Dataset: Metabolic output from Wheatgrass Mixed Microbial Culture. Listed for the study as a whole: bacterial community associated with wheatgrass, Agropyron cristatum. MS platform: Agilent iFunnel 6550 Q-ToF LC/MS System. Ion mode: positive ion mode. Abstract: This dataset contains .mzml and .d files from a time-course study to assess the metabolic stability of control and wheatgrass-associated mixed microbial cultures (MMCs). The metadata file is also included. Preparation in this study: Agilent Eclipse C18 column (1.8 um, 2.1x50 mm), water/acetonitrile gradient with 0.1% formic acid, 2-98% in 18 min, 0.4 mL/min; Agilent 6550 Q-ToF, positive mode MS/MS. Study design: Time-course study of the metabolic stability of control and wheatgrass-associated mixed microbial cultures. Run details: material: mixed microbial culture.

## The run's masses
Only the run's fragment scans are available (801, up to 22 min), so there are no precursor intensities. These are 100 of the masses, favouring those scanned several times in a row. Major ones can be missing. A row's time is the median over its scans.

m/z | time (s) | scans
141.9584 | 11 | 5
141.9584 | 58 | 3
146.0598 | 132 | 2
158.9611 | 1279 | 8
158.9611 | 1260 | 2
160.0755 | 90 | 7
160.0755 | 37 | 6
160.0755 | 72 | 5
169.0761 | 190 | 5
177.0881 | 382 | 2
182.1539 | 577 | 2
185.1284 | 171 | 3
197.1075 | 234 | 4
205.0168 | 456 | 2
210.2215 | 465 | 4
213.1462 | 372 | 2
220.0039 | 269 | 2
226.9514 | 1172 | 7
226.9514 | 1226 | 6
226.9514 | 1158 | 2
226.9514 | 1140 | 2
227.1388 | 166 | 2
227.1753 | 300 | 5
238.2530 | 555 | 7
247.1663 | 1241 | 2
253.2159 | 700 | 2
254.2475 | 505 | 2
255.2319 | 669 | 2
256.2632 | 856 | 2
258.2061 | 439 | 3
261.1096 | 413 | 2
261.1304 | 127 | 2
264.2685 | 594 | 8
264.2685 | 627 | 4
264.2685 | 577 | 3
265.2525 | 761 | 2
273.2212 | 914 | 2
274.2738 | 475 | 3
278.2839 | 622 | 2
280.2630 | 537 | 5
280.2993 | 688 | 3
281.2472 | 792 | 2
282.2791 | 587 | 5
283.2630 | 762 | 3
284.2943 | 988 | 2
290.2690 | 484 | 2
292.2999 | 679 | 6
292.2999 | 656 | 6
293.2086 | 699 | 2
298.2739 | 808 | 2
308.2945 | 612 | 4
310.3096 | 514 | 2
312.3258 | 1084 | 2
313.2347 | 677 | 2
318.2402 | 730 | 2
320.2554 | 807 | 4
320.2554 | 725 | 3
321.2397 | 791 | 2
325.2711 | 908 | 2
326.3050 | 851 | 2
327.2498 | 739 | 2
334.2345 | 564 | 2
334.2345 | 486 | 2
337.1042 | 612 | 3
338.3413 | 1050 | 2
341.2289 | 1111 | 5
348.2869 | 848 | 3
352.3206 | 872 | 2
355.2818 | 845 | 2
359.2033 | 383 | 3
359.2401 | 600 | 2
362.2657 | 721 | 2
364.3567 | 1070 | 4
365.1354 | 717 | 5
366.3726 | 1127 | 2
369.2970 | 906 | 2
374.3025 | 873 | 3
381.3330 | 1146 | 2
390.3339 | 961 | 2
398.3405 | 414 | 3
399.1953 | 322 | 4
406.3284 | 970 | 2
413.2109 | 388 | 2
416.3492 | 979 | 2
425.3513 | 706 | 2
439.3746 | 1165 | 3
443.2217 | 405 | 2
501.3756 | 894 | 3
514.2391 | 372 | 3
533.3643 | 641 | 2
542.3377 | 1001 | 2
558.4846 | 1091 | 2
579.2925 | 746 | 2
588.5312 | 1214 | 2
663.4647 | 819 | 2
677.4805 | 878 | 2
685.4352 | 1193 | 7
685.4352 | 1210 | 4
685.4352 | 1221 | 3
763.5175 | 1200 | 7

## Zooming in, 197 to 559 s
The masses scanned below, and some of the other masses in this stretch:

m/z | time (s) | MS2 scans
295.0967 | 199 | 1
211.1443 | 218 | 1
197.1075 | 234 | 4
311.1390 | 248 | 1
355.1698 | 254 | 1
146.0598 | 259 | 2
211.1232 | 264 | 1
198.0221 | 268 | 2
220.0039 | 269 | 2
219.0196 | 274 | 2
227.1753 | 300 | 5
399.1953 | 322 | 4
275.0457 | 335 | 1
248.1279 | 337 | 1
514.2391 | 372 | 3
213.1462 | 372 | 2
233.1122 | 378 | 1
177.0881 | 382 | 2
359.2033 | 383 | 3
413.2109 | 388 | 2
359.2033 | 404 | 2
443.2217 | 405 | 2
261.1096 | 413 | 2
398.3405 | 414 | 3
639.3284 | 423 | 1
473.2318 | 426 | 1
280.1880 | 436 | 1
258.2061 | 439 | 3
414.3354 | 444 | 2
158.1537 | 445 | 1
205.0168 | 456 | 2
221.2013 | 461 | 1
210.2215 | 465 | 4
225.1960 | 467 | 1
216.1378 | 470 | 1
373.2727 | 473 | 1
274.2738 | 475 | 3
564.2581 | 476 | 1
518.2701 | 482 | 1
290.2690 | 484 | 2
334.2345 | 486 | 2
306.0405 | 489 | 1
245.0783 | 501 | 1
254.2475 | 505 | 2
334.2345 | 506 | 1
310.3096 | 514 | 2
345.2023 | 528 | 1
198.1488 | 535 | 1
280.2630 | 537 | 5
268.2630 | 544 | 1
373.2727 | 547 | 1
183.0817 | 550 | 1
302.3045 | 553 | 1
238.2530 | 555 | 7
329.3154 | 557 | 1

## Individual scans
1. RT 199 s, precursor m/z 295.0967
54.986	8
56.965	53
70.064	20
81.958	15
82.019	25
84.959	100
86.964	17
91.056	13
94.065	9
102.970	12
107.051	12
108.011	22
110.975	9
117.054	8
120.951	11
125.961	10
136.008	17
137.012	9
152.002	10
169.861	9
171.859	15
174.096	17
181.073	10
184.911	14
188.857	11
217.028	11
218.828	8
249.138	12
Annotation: By mass alone: 117.054 C5H9O3+, 94.065 C6H8N+, 70.064 C4H8N+. Commonly read as 70.064 (proline immonium), though other structures fit. No confident formula. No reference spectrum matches.

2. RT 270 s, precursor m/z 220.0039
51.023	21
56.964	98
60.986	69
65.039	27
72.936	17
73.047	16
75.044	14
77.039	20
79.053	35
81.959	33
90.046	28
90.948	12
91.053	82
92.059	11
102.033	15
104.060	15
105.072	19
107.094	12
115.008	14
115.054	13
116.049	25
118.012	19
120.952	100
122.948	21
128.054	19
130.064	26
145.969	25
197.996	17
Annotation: Ion formula C8H7NNaO3S+; adduct and structure open. This ion alone may not settle the call. Some main peaks are unassigned, so the spectrum may be mixed.

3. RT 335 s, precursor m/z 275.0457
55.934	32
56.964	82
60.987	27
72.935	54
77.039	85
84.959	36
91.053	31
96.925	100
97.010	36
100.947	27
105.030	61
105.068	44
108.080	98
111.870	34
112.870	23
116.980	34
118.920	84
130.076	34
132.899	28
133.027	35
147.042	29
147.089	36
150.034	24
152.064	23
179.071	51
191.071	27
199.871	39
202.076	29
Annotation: By mass alone: 77.039 C6H5+. No confident formula. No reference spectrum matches.

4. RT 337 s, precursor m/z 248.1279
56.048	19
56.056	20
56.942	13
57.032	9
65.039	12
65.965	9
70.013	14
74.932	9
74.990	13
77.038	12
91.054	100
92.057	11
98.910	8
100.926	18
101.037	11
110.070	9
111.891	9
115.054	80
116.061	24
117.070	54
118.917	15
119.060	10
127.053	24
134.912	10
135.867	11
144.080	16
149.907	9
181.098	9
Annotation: C14H18NO3+; most likely C14H17NO3 as [M+H]+. No structure assigned. A better scan would help confirm this.
Peaks:
m/z 144.080 C10H10N+
m/z 117.070 C9H9+
m/z 115.054 C9H7+
m/z 101.037 C8H5+
m/z 91.054 C7H7+
m/z 77.038 C6H5+
m/z 65.039 C5H5+
m/z 56.048 C3H6N+

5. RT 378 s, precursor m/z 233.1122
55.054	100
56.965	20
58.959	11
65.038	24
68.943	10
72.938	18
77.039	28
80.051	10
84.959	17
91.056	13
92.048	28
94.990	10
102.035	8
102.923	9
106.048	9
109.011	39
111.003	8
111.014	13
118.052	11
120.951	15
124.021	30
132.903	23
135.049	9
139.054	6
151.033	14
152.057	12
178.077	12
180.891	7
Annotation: By mass alone: 77.039 C6H5+, 65.038 C5H5+, 55.054 C4H7+. No confident formula. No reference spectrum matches.

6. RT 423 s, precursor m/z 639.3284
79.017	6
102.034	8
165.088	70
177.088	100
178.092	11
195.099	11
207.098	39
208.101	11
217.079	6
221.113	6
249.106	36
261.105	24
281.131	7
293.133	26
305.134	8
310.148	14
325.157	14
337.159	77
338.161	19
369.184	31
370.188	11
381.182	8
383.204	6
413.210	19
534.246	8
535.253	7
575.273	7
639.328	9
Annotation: By mass alone: 102.034 C7H4N+, 79.017 C5H3O+. No confident formula. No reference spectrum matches.

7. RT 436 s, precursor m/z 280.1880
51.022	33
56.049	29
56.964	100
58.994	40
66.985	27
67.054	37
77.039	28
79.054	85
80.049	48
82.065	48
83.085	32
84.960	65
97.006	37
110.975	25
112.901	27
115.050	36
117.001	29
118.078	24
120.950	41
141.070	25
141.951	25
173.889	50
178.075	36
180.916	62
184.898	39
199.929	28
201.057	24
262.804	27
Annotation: Tentative composition C14H27NNaO3+. This ion alone may not settle the call. Some main peaks are unassigned, so the spectrum may be mixed.

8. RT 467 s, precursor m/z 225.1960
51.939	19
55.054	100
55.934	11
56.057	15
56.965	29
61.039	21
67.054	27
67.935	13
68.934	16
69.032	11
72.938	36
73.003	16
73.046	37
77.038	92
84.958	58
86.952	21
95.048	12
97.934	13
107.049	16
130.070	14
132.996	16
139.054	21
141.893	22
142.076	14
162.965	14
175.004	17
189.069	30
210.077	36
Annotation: C13H25N2O+; most likely C13H24N2O as [M+H]+. No structure assigned. Some main peaks are unassigned, so the spectrum may be mixed.

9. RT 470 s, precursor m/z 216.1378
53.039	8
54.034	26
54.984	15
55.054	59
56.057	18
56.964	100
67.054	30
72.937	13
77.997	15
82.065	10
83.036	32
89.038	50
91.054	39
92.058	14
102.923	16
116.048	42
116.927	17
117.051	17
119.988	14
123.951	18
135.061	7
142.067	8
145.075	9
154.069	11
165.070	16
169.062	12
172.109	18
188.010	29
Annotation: C14H18NO+; most likely C14H17NO as [M+H]+. No structure assigned. Some main peaks are unassigned, so the spectrum may be mixed.

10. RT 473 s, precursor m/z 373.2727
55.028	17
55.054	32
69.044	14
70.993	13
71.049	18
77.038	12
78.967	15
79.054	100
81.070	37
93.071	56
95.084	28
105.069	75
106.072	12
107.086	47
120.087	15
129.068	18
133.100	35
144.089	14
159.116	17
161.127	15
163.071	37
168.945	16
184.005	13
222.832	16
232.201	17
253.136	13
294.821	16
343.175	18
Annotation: Tentative composition C24H37O3+.

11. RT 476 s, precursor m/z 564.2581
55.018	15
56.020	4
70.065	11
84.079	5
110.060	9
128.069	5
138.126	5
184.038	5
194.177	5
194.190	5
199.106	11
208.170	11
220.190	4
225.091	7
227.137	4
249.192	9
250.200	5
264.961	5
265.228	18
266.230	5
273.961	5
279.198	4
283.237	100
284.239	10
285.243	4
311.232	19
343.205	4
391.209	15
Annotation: By mass alone: 110.060 C6H8NO+, 70.065 C4H8N+, 55.018 C3H3O+. No confident formula. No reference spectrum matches.

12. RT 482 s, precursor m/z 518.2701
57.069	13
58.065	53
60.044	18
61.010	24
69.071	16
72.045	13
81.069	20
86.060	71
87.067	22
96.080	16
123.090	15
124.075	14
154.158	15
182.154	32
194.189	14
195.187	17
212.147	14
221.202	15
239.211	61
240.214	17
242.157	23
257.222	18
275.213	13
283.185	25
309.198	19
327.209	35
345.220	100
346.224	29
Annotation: By mass alone: 154.158 C10H20N+, 96.080 C6H10N+, 86.060 C4H8NO+, 81.069 C6H9+, 72.045 C3H6NO+, 60.044 C2H6NO+, 58.065 C3H8N+. No confident formula. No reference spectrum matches.

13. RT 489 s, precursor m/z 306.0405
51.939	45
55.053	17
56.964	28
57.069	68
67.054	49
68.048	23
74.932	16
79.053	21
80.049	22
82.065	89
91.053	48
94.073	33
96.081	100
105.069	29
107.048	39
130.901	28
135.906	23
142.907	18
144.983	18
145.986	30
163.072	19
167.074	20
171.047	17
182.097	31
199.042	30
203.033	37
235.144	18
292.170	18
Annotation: By mass alone: 96.081 C6H10N+, 82.065 C5H8N+, 80.049 C5H6N+, 79.053 C6H7+, 67.054 C5H7+, 57.069 C4H9+. No confident formula. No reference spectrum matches.

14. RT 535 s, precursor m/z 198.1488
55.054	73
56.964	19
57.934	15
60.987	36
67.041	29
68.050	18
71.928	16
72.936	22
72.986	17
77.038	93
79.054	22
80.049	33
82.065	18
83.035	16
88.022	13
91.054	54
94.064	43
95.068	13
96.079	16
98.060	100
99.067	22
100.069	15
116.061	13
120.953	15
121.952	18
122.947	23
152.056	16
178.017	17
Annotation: C11H20NO2+; most likely C11H19NO2 as [M+H]+. No structure assigned.
Peaks:
m/z 116.061 C9H8+•
m/z 98.060 C5H8NO+
m/z 91.054 C7H7+
m/z 82.065 C5H8N+
m/z 80.049 C5H6N+
m/z 79.054 C6H7+
m/z 77.038 C6H5+
m/z 68.050 C4H6N+
m/z 55.054 C4H7+

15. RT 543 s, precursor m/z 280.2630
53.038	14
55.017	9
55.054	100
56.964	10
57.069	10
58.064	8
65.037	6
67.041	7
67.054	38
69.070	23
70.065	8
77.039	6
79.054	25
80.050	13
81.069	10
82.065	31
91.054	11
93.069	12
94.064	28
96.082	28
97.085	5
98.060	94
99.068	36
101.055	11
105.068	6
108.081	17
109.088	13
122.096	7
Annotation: C18H34NO+; most likely C18H33NO as [M+H]+. No structure assigned.
Peaks:
m/z 122.096 C8H12N+
m/z 108.081 C7H10N+
m/z 98.060 C5H8NO+
m/z 94.064 C6H8N+
m/z 93.069 C7H9+
m/z 91.054 C7H7+
m/z 82.065 C5H8N+
m/z 81.069 C6H9+
m/z 80.050 C5H6N+
m/z 79.054 C6H7+
m/z 77.039 C6H5+
m/z 70.065 C4H8N+
m/z 69.070 C5H9+
m/z 67.054 C5H7+
m/z 58.064 C3H8N+
m/z 57.069 C4H9+
m/z 55.054 C4H7+
m/z 55.017 C3H3O+
m/z 53.038 C4H5+

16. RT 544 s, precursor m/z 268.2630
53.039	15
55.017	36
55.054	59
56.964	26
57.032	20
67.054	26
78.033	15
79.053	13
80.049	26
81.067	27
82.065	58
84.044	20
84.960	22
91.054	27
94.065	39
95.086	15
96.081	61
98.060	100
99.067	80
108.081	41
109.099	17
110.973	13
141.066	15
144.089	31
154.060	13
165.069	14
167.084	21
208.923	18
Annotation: Ranked ion formulas (unconfirmed): C17H34NO+ 0.68. If C17H34NO+: assigned product ions: 108.081 C7H10N+, 98.060 C5H8NO+, 96.081 C6H10N+, 95.086 C7H11+, 94.065 C6H8N+, 91.054 C7H7+, 84.044 C4H6NO+, 82.065 C5H8N+, 80.049 C5H6N+, 79.053 C6H7+, 67.054 C5H7+, 55.054 C4H7+, 55.017 C3H3O+, 53.039 C4H5+. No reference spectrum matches.

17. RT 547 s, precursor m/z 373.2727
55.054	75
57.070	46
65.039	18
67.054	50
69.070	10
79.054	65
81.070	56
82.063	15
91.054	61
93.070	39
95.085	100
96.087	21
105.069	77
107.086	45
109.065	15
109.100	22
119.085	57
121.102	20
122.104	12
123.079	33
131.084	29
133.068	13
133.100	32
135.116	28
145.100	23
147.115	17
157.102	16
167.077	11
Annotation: C24H37O3+; most likely C24H36O3 as [M+H]+. No structure assigned. Likely class: Steroids and steroid derivatives.
Peaks:
m/z 145.100 C11H13+
m/z 135.116 C10H15+
m/z 133.100 C10H13+
m/z 119.085 C9H11+
m/z 109.100 C8H13+
m/z 109.065 C7H9O+
m/z 107.086 C8H11+
m/z 105.069 C8H9+
m/z 95.085 C7H11+
m/z 93.070 C7H9+
m/z 91.054 C7H7+
m/z 81.070 C6H9+
m/z 79.054 C6H7+
m/z 69.070 C5H9+
m/z 67.054 C5H7+
m/z 65.039 C5H5+
m/z 57.070 C4H9+
m/z 55.054 C4H7+

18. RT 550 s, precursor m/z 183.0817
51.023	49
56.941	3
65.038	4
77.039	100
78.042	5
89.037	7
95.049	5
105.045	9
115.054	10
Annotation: C13H11O+; most likely C13H10O as [M+H]+. No structure assigned.
Ranked candidates for C13H10O [M+H]+:
Benzophenone, O=C(c1ccccc1)c1ccccc1 0.22
something else 0.78
Peaks:
m/z 115.054 C9H7+
m/z 95.049 C6H7O+
m/z 89.037 C7H5+
m/z 77.039 C6H5+
m/z 51.023 C4H3+

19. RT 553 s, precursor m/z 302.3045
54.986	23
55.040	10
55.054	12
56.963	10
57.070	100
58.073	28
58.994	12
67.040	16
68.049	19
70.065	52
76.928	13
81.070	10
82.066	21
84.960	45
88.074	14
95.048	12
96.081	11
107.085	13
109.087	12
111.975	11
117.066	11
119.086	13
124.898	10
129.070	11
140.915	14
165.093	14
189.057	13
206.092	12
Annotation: Ion formula C18H40NO2+; adduct and structure open.

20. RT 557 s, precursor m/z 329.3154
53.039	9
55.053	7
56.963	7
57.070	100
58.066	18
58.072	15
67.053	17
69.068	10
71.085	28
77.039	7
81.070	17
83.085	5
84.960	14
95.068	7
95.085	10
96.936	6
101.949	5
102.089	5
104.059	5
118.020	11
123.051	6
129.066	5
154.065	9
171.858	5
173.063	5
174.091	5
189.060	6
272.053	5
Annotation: Tentative composition C19H41N2O2+.
Peaks:
m/z 95.085 C7H11+
m/z 83.085 C6H11+
m/z 81.070 C6H9+
m/z 77.039 C6H5+
m/z 71.085 C5H11+
m/z 67.053 C5H7+
m/z 58.066 C3H8N+
m/z 57.070 C4H9+
m/z 55.053 C4H7+
m/z 53.039 C4H5+

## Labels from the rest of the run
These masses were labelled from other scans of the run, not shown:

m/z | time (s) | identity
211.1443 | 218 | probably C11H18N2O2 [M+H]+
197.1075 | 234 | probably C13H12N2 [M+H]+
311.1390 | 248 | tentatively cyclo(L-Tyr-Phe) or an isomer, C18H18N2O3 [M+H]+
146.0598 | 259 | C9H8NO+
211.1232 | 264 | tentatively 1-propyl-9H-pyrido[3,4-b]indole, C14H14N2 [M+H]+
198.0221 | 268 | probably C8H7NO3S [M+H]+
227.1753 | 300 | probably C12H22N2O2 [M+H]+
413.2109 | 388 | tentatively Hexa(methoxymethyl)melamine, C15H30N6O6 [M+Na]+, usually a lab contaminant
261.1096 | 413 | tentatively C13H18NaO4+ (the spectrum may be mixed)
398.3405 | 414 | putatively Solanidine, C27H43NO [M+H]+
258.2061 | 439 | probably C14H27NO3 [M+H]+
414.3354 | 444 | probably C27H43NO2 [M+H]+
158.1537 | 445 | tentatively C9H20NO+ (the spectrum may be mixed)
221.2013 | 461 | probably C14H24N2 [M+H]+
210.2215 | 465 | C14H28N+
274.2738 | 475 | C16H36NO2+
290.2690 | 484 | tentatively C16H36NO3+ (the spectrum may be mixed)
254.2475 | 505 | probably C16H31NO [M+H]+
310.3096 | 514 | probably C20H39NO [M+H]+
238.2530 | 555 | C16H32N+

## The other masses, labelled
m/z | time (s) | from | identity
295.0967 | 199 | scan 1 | unassigned
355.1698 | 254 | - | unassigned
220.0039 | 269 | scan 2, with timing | probably [M+Na]+ of the molecule that gives 198.0221 (C8H7NO3S)
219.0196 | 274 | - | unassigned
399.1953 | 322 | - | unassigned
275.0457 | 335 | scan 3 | unassigned
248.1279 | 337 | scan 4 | probably C14H17NO3 [M+H]+
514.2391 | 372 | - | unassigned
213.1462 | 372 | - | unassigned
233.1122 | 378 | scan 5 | unassigned
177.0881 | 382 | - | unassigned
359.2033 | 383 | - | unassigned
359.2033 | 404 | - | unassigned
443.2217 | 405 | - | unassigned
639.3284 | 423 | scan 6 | unassigned
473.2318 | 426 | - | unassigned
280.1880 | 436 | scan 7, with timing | probably [M+Na]+ of the molecule that gives 258.2061 (C14H27NO3)
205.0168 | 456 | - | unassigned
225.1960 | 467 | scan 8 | probably C13H24N2O [M+H]+ (the spectrum may be mixed)
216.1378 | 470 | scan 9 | probably C14H17NO [M+H]+ (the spectrum may be mixed)
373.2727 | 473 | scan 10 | tentatively C24H37O3+
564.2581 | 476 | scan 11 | unassigned
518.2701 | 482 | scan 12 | unassigned
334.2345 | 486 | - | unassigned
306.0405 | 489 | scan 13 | unassigned
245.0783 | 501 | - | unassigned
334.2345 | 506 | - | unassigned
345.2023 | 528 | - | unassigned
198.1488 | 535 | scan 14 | probably C11H19NO2 [M+H]+
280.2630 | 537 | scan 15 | probably C18H33NO [M+H]+
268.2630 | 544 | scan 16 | unassigned
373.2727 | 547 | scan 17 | probably C24H36O3 [M+H]+
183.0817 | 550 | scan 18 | probably C13H10O [M+H]+
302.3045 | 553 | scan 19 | probably C18H40NO2+
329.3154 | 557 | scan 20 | tentatively C19H41N2O2+

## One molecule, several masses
- At 268 s, 2 masses probably come from one molecule, C8H7NO3S: 198.0221 [M+H]+ and 220.0039 [M+Na]+.
- At 439 s, 2 masses probably come from one molecule, C14H27NO3: 258.2061 [M+H]+ and 280.1880 [M+Na]+.